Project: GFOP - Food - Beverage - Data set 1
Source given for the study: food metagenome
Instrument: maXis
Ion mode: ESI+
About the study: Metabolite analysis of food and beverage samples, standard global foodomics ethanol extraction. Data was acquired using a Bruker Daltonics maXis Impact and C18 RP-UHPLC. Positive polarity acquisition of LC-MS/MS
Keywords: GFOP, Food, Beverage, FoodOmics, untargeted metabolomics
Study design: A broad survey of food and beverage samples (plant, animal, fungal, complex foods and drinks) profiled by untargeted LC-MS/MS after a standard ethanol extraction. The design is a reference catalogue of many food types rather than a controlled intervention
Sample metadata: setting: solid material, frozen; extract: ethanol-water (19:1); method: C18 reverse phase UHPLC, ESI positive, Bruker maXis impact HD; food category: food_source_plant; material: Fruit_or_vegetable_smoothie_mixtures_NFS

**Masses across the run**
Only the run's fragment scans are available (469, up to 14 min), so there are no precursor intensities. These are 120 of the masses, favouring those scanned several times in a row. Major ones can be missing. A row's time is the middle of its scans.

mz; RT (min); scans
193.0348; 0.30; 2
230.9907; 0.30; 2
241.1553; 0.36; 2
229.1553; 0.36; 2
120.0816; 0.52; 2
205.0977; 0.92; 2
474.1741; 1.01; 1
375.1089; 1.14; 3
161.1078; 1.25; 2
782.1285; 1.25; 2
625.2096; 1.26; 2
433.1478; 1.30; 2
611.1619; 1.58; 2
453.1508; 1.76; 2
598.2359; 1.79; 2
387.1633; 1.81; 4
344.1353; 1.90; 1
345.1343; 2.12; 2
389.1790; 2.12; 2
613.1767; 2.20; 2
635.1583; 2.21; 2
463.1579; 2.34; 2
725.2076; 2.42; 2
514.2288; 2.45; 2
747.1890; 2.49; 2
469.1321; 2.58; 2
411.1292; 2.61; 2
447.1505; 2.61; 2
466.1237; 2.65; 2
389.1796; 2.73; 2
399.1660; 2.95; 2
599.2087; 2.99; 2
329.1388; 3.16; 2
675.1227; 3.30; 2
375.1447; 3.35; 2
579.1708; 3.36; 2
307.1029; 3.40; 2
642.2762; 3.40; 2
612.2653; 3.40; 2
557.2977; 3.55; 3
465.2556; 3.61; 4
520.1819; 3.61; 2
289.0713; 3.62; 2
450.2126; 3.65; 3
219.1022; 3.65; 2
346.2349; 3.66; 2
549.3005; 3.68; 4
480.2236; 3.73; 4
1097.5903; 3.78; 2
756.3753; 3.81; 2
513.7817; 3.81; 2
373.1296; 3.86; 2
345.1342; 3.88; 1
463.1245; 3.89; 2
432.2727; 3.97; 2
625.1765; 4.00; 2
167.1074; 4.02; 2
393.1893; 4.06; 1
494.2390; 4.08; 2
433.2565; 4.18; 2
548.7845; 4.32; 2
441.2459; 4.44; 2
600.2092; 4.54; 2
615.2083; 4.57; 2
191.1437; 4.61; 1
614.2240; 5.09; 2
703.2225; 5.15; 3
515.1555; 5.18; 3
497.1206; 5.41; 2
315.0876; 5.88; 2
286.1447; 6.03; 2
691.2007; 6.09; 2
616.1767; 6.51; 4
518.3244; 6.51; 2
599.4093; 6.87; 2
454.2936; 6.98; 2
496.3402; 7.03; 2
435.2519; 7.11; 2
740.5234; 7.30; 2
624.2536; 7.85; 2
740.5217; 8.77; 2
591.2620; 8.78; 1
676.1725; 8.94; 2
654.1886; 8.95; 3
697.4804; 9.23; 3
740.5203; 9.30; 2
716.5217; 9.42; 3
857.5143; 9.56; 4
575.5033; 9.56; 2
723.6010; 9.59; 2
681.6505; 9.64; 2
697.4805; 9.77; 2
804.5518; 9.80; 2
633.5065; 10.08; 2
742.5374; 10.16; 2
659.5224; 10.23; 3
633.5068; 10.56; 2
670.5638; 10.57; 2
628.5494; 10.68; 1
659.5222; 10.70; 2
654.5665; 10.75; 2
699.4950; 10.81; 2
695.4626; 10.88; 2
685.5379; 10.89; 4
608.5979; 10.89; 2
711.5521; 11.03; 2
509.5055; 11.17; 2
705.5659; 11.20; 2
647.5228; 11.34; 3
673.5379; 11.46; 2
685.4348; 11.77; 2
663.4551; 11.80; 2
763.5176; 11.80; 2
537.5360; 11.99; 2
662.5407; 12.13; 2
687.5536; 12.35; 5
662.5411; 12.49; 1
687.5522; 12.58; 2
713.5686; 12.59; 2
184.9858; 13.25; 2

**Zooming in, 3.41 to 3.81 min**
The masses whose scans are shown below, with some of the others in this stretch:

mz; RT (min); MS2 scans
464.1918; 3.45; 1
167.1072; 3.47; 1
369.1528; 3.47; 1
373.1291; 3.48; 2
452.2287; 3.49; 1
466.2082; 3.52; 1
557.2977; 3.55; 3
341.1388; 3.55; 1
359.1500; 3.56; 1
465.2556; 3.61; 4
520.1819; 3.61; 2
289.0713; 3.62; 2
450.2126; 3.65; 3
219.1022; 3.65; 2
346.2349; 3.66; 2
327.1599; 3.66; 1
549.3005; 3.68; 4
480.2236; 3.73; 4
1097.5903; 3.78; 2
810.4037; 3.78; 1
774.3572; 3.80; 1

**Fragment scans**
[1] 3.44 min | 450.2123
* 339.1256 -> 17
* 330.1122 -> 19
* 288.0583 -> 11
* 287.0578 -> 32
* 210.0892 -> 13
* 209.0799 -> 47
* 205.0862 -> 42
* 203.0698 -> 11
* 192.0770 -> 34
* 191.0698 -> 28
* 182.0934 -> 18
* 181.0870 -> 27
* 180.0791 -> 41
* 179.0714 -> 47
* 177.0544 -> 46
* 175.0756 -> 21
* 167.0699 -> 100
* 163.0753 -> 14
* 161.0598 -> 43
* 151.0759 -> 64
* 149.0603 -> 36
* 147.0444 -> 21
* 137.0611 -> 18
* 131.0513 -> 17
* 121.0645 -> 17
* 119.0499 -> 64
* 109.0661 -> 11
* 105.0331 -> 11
Ion formula probably C23H32NO8+. Estimated probability 0.63.
Peaks:
  339.1256 C20H19O5+
  330.1122 C18H18O6+•
  210.0892 C11H14O4+•
  205.0862 C12H13O3+
  181.0870 C10H13O3+
  180.0791 C10H12O3+•
  179.0714 C10H11O3+
  175.0756 C11H11O2+
  163.0753 C10H11O2+
  161.0598 C10H9O2+
  151.0759 C9H11O2+
  149.0603 C9H9O2+
  147.0444 C9H7O2+
  137.0611 C8H9O2+
  121.0645 C8H9O+
  119.0499 C8H7O+
  109.0661 C7H9O+
  105.0331 C7H5O+

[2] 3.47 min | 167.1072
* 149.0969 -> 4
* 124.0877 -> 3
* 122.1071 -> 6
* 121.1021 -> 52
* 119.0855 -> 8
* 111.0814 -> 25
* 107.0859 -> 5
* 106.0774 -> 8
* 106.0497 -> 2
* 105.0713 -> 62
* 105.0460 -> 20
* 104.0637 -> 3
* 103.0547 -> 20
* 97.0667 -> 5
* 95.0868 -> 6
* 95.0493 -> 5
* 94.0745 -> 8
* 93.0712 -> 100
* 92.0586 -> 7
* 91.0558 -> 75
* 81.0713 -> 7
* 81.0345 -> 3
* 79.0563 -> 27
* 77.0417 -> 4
Ion C10H15O2+, likely [M+H]+ of C10H14O2; structure open. This scan alone may not settle the call. Estimated probability 0.81.
Peaks:
  121.1021 C9H13+ loss of CH2O2
  119.0855 C9H11+ loss of CH4O2
  111.0814 C7H11O+ loss of C3H4O
  107.0859 C8H11+ loss of C2H4O2
  105.0713 C8H9+ loss of C2H6O2
  103.0547 C8H7+
  95.0868 C7H11+ loss of C3H4O2
  95.0493 C6H7O+ loss of C4H8O
  93.0712 C7H9+ loss of C3H6O2

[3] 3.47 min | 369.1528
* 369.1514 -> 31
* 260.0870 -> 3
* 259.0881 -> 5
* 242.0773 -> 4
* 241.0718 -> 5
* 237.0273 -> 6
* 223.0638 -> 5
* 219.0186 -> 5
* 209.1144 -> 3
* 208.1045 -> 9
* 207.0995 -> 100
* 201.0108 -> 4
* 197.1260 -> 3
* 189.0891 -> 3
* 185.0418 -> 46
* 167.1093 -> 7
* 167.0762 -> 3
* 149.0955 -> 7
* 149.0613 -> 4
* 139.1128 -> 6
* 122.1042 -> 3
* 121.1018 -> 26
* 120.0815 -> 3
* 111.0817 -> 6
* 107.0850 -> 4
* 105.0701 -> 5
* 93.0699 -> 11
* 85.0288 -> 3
Tentatively CC(=CCO)CCC=C(C)C(=O)OC1OC(CO)C(O)C(O)C1O or a related isomer (C16H26O8, [M+Na]+). Estimated probability 0.50. Likely class: Prenol lipids.
Peaks:
  369.1514 C16H26NaO8+ (precursor)
  241.0718 C11H13O6+
  207.0995 C10H16NaO3+
  139.1128 C9H15O+
  121.1018 C9H13+
  111.0817 C7H11O+
  105.0701 C8H9+
  93.0699 C7H9+

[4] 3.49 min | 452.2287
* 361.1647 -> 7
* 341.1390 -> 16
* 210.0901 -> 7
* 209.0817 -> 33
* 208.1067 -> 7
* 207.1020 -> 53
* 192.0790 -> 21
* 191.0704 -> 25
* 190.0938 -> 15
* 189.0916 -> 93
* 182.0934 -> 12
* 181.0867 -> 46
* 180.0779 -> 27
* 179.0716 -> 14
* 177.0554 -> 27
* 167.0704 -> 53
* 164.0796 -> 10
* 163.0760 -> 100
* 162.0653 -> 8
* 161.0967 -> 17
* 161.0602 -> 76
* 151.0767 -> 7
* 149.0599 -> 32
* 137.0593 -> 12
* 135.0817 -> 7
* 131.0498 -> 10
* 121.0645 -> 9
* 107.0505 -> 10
Ion C23H34NO8+, likely [M+NH4]+ of C23H30O8; structure open. Estimated probability 0.71.
Peaks:
  361.1647 C20H25O6+ loss of C3H9NO2
  341.1390 C20H21O5+
  209.0817 C11H13O4+
  207.1020 C12H15O3+
  192.0790 C11H12O3+•
  191.0704 C11H11O3+
  189.0916 C12H13O2+
  181.0867 C10H13O3+
  180.0779 C10H12O3+•
  179.0716 C10H11O3+
  177.0554 C10H9O3+
  167.0704 C9H11O3+
  163.0760 C10H11O2+
  161.0967 C11H13O+
  161.0602 C10H9O2+
  151.0767 C9H11O2+
  149.0599 C9H9O2+
  137.0593 C8H9O2+
  135.0817 C9H11O+
  131.0498 C9H7O+
  121.0645 C8H9O+
  107.0505 C7H7O+

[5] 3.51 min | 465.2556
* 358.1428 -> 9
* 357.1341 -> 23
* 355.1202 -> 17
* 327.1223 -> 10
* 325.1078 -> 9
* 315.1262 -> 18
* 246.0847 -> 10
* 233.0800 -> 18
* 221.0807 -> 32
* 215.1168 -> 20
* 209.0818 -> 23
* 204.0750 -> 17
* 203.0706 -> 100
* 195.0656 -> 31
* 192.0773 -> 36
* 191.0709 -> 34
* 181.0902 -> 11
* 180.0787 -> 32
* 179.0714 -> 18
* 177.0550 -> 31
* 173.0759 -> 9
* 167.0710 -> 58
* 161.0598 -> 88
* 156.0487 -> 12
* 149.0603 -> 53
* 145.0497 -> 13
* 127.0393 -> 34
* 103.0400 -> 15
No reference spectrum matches. No confident formula. Fragments with one fitting formula: 103.0400 C4H7O3+.

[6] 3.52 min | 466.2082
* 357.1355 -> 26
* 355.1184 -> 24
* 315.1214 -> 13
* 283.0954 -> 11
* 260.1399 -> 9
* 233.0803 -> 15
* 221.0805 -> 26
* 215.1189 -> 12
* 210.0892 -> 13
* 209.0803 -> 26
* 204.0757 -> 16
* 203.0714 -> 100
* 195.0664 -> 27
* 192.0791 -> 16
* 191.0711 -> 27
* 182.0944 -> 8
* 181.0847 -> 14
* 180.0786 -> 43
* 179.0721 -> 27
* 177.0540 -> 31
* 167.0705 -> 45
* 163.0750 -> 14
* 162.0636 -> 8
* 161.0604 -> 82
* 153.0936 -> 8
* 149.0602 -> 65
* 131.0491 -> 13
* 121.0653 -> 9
Ion C23H32NO9+, likely [M+NH4]+ of C23H28O9; structure open. Estimated probability 0.97.
Peaks:
  357.1355 C20H21O6+
  355.1184 C20H19O6+
  210.0892 C11H14O4+•
  203.0714 C12H11O3+
  195.0664 C10H11O4+
  192.0791 C11H12O3+•
  191.0711 C11H11O3+
  180.0786 C10H12O3+•
  167.0705 C9H11O3+
  161.0604 C10H9O2+
  149.0602 C9H9O2+
  131.0491 C9H7O+
  121.0653 C8H9O+

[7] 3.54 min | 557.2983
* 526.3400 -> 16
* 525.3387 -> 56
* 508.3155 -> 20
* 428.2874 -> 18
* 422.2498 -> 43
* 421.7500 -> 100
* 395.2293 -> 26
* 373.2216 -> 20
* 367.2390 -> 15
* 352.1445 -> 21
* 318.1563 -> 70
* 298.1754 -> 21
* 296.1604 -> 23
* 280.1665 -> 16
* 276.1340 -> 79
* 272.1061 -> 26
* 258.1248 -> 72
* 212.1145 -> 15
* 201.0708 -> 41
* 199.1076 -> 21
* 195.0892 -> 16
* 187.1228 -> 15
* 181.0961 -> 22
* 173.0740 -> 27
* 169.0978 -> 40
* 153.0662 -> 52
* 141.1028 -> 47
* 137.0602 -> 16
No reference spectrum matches. No confident formula. Fragments with one fitting formula: 141.1028 C7H13N2O+.

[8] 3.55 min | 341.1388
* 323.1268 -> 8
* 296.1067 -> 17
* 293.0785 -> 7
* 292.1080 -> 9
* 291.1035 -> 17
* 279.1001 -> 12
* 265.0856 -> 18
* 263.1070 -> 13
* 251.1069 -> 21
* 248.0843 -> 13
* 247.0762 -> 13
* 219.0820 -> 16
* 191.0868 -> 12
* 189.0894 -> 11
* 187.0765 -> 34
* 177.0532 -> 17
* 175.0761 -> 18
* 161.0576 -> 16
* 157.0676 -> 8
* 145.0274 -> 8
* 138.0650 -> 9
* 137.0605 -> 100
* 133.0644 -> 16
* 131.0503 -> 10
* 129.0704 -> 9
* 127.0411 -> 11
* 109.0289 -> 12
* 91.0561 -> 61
The ion is C20H21O5+. Estimated probability 0.99.
Peaks:
  296.1067 C18H16O4+•
  291.1035 C19H15O3+
  265.0856 C17H13O3+ loss of C3H8O2
  263.1070 C18H15O2+ loss of C2H6O3
  251.1069 C17H15O2+ loss of C3H6O3
  248.0843 C17H12O2+•
  247.0762 C17H11O2+
  219.0820 C16H11O+
  191.0868 C15H11+
  187.0765 C12H11O2+
  175.0761 C11H11O2+
  137.0605 C8H9O2+
  133.0644 C9H9O+
  131.0503 C9H7O+
  129.0704 C10H9+
  109.0289 C6H5O2+

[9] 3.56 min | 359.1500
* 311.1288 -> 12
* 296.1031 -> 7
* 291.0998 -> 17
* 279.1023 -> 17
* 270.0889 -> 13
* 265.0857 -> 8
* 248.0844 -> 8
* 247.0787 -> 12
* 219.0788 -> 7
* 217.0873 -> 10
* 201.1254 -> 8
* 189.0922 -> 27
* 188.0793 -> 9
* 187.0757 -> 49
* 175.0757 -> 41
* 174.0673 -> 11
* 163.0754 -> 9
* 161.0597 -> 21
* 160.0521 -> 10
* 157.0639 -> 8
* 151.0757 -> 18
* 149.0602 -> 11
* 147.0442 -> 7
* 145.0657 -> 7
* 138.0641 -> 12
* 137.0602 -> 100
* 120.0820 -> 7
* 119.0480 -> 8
[M+H]+ of C20H22O6; best candidate, uncertain: pinoresinol, COc1cc(C2OCC3C(c4ccc(O)c(OC)c4)OCC23)ccc1O. Estimated probability 0.56.
Peaks:
  311.1288 C19H19O4+ loss of CH4O2
  279.1023 C18H15O3+
  270.0889 C16H14O4+•
  265.0857 C17H13O3+
  217.0873 C13H13O3+
  189.0922 C12H13O2+
  187.0757 C12H11O2+
  175.0757 C11H11O2+
  174.0673 C11H10O2+•
  163.0754 C10H11O2+
  161.0597 C10H9O2+
  160.0521 C10H8O2+•
  151.0757 C9H11O2+
  149.0602 C9H9O2+
  147.0442 C9H7O2+
  145.0657 C10H9O+
  137.0602 C8H9O2+
Ranked candidates for C20H22O6 [M+H]+:
  pinoresinol, COc1cc(C2OCC3C(c4ccc(O)c(OC)c4)OCC23)ccc1O: 0.56
  COc1ccc(C2OCC3C(c4ccc(O)c(OC)c4)OCC23)cc1O: 0.07
  COc1ccc(C2OCC3C(c4ccc(OC)c(O)c4)OCC23)cc1O: 0.05
  COc1cc(C2c3cc(O)c(OC)cc3CC3C(O)OCC23)ccc1O: 0.03
  other: 0.29

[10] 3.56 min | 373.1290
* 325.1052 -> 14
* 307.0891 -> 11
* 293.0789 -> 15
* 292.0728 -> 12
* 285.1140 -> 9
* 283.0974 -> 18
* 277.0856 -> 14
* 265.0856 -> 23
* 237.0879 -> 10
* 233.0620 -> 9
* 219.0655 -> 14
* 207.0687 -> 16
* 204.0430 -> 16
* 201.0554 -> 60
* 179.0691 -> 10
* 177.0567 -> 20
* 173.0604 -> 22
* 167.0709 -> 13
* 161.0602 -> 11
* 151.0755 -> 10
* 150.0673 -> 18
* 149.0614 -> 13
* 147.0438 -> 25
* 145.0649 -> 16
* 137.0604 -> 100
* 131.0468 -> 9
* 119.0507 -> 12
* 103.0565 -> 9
Ion C20H21O7+, likely [M+H]+ of C20H20O7; structure open. Estimated probability 0.76.
Peaks:
  292.0728 C18H12O4+•
  285.1140 C17H17O4+ loss of C3H4O3
  283.0974 C17H15O4+ loss of C3H6O3
  277.0856 C18H13O3+
  219.0655 C12H11O4+
  204.0430 C11H8O4+•
  201.0554 C12H9O3+
  173.0604 C11H9O2+
  167.0709 C9H11O3+
  161.0602 C10H9O2+
  151.0755 C9H11O2+
  150.0673 C9H10O2+•
  147.0438 C9H7O2+
  145.0649 C10H9O+
  137.0604 C8H9O2+
Ranked candidates for C20H20O7 [M+H]+:
  COc1cc(C2OC(=O)C3C(c4ccc(O)c(OC)c4)OCC23)ccc1O: 0.13
  COc1cc(C2OC(c3ccc(O)c(OC)c3)C3C(=O)OCC23)ccc1O: 0.04
  COc1cc(CC2C(=O)OCC2c2cc(OC)c3c(c2)OCO3)ccc1O: 0.04
  other: 0.79

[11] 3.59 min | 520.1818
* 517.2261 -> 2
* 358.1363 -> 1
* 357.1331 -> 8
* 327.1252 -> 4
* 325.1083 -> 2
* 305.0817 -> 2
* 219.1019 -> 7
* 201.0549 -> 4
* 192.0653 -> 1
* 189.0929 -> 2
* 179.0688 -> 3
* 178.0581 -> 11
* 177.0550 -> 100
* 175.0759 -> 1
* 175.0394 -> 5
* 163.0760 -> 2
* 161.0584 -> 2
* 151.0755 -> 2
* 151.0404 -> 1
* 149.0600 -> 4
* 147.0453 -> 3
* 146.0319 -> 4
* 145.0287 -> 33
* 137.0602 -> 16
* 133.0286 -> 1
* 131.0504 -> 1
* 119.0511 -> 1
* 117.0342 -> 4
The ion is C25H30NO11+. Estimated probability 0.97.
Peaks:
  357.1331 C20H21O6+
  327.1252 C19H19O5+
  219.1019 C13H15O3+
  177.0550 C10H9O3+
  175.0394 C10H7O3+
  149.0600 C9H9O2+
  145.0287 C9H5O2+
  137.0602 C8H9O2+
  117.0342 C8H5O+

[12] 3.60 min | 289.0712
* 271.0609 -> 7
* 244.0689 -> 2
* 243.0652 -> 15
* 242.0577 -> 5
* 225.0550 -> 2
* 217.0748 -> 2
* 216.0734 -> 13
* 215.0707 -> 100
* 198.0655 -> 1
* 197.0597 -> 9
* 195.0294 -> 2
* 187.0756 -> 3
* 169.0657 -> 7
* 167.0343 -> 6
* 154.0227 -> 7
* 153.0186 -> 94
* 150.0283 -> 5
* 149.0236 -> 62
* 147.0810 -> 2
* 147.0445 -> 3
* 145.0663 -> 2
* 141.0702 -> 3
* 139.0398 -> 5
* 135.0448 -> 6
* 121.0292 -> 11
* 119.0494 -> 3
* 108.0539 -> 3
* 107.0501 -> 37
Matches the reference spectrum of Dihydrokaempferol. Formula C15H12O6, ion [M+H]+, structure c1(C2Oc3cc(O)cc(O)c3C(=O)C2O)ccc(O)cc1. (Phenylpropanoids and polyketides / Flavonoids).
Peaks:
  271.0609 C15H11O5+ loss of H2O
  243.0652 C14H11O4+ loss of CH2O2
  225.0550 C14H9O3+ loss of CH2O2 + H2O
  215.0707 C13H11O3+ loss of C2H2O3
  197.0597 C13H9O2+ loss of C2H4O4
  195.0294 C9H7O5+ loss of C6H6O
  169.0657 C12H9O+
  167.0343 C8H7O4+
  153.0186 C7H5O4+
  149.0236 C8H5O3+
  147.0445 C9H7O2+
  139.0398 C7H7O3+
  135.0448 C8H7O2+
  121.0292 C7H5O2+
  119.0494 C8H7O+
  107.0501 C7H7O+

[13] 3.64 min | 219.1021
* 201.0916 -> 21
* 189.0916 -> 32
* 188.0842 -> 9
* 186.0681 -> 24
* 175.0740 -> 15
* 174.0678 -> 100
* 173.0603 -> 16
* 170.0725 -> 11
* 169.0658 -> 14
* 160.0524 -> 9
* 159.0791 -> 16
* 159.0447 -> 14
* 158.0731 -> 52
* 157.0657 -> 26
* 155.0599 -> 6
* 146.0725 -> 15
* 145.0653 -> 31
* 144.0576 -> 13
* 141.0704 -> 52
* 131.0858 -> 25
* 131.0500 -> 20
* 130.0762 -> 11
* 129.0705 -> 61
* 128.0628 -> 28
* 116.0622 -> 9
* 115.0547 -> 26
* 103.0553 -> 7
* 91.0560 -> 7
The ion is C13H15O3+. Estimated probability 1.00.
Peaks:
  201.0916 C13H13O2+ loss of H2O
  189.0916 C12H13O2+ loss of CH2O
  186.0681 C12H10O2+•
  174.0678 C11H10O2+•
  173.0603 C11H9O2+ loss of C2H6O
  170.0725 C12H10O+•
  169.0658 C12H9O+
  159.0447 C10H7O2+ loss of C3H8O
  158.0731 C11H10O+•
  157.0657 C11H9O+ loss of C2H6O2
  146.0725 C10H10O+•
  145.0653 C10H9O+ loss of C3H6O2
  144.0576 C10H8O+•
  141.0704 C11H9+ loss of C2H6O3
  131.0858 C10H11+ loss of C3H4O3
  131.0500 C9H7O+ loss of C4H8O2
  129.0705 C10H9+ loss of C3H6O3
  128.0628 C10H8+•
  115.0547 C9H7+
  103.0553 C8H7+

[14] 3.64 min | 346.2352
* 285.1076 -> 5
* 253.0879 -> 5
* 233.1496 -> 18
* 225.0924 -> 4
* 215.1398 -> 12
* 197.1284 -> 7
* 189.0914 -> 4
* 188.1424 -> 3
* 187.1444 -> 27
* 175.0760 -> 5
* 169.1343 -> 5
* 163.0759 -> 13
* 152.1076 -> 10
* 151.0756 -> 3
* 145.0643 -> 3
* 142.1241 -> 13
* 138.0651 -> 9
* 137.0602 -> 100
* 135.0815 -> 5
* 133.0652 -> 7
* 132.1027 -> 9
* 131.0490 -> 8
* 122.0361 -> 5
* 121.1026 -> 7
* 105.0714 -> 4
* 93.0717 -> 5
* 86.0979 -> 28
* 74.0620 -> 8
Ion C16H32N3O5+, likely [M+H]+ of C16H31N3O5; structure open. This scan alone may not settle the call. Estimated probability 0.74.
Peaks:
  233.1496 C10H21N2O4+
  215.1398 C10H19N2O3+
  197.1284 C10H17N2O2+
  187.1444 C9H19N2O2+
  175.0760 C11H11O2+
  169.1343 C9H17N2O+
  163.0759 C10H11O2+
  152.1076 C9H14NO+
  142.1241 C8H16NO+
  137.0602 C8H9O2+
  135.0815 C9H11O+
  133.0652 C9H9O+
  132.1027 C6H14NO2+
  131.0490 C9H7O+
  122.0361 C5H4N3O+
  121.1026 C9H13+

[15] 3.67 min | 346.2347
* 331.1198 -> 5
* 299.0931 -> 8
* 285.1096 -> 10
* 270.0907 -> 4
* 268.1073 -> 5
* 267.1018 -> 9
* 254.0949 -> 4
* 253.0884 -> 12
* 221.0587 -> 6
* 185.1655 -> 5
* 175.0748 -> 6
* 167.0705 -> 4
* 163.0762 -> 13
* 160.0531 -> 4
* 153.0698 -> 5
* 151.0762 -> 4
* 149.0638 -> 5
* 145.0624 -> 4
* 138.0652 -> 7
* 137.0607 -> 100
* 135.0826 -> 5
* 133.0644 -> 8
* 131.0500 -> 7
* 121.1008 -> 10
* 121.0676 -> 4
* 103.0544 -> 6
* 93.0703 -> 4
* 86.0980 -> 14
Ion C16H32N3O5+, likely [M+H]+ of C16H31N3O5; structure open. Estimated probability 0.90. Likely class: Polypeptides. This scan alone may not settle the call.
Peaks:
  185.1655 C10H21N2O+
  167.0705 C9H11O3+
  163.0762 C10H11O2+
  153.0698 C12H9+
  151.0762 C9H11O2+
  137.0607 C8H9O2+
  131.0500 C9H7O+
  121.1008 C9H13+
  103.0544 C8H7+
  93.0703 C7H9+

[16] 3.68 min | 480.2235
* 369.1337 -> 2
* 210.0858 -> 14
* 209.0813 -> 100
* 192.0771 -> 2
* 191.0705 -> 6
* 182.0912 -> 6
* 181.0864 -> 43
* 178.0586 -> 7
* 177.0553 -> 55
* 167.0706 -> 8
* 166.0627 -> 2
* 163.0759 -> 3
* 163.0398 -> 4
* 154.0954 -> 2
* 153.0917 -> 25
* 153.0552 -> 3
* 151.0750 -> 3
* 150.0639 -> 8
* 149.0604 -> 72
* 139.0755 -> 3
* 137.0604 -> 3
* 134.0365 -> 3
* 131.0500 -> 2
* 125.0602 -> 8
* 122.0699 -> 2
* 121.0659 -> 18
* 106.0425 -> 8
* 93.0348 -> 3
Ion C24H34NO9+, likely [M+NH4]+ of C24H30O9; structure open. Estimated probability 0.96.
Peaks:
  209.0813 C11H13O4+
  191.0705 C11H11O3+
  181.0864 C10H13O3+
  177.0553 C10H9O3+
  167.0706 C9H11O3+
  153.0917 C9H13O2+
  149.0604 C9H9O2+
  125.0602 C7H9O2+
  121.0659 C8H9O+

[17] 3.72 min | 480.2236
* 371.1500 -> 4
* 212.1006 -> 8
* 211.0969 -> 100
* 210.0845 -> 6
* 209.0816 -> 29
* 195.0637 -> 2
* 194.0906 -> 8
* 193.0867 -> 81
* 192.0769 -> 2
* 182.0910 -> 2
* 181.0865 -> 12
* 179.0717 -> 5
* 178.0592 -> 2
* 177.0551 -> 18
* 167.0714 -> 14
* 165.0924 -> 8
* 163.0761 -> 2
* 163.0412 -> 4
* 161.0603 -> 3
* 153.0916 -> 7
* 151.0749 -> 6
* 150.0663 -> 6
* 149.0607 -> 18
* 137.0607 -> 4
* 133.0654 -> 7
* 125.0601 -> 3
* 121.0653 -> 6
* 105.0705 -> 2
Ion C24H34NO9+, likely [M+NH4]+ of C24H30O9; structure open. Estimated probability 0.89.
Peaks:
  211.0969 C11H15O4+
  209.0816 C11H13O4+
  193.0867 C11H13O3+
  181.0865 C10H13O3+
  179.0717 C10H11O3+
  177.0551 C10H9O3+
  167.0714 C9H11O3+
  165.0924 C10H13O2+
  153.0916 C9H13O2+
  149.0607 C9H9O2+
  133.0654 C9H9O+
  121.0653 C8H9O+

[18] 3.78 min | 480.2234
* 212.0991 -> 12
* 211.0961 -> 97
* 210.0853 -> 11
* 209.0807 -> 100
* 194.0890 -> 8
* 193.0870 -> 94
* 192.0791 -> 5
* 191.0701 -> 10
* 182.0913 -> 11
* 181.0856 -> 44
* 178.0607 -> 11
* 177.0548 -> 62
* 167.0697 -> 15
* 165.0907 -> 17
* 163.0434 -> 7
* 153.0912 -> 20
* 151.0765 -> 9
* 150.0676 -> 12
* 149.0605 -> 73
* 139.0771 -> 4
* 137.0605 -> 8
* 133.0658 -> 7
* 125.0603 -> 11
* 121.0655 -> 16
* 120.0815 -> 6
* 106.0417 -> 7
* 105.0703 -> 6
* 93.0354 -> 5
Ion C24H34NO9+, likely [M+NH4]+ of C24H30O9; structure open. Estimated probability 0.89.
Peaks:
  209.0807 C11H13O4+
  193.0870 C11H13O3+
  191.0701 C11H11O3+
  177.0548 C10H9O3+
  165.0907 C10H13O2+
  153.0912 C9H13O2+
  151.0765 C9H11O2+
  150.0676 C9H10O2+•
  149.0605 C9H9O2+
  137.0605 C8H9O2+
  133.0658 C9H9O+
  125.0603 C7H9O2+
  121.0655 C8H9O+
  105.0703 C8H9+

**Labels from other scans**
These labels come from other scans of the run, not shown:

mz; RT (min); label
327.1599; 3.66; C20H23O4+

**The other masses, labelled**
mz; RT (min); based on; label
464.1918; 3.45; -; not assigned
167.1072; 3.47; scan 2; probably C10H14O2 [M+H]+
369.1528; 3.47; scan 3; tentatively CC(=CCO)CCC=C(C)C(=O)OC1OC(CO)C(O)C(O)C1O or an isomer, C16H26O8 [M+Na]+
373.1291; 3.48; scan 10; probably C20H20O7 [M+H]+
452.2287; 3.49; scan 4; probably C23H30O8 [M+NH4]+
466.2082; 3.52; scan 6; probably C23H28O9 [M+NH4]+
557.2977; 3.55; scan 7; not assigned
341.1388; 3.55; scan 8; C20H21O5+
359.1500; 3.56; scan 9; tentatively pinoresinol, C20H22O6 [M+H]+
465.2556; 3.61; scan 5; not assigned
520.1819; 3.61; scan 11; C25H30NO11+
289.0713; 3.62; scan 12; putatively Dihydrokaempferol, C15H12O6 [M+H]+
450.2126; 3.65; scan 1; tentatively C23H32NO8+
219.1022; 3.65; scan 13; C13H15O3+
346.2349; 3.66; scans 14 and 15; probably C16H31N3O5 [M+H]+
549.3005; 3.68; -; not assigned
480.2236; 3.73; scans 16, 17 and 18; probably C24H30O9 [M+NH4]+
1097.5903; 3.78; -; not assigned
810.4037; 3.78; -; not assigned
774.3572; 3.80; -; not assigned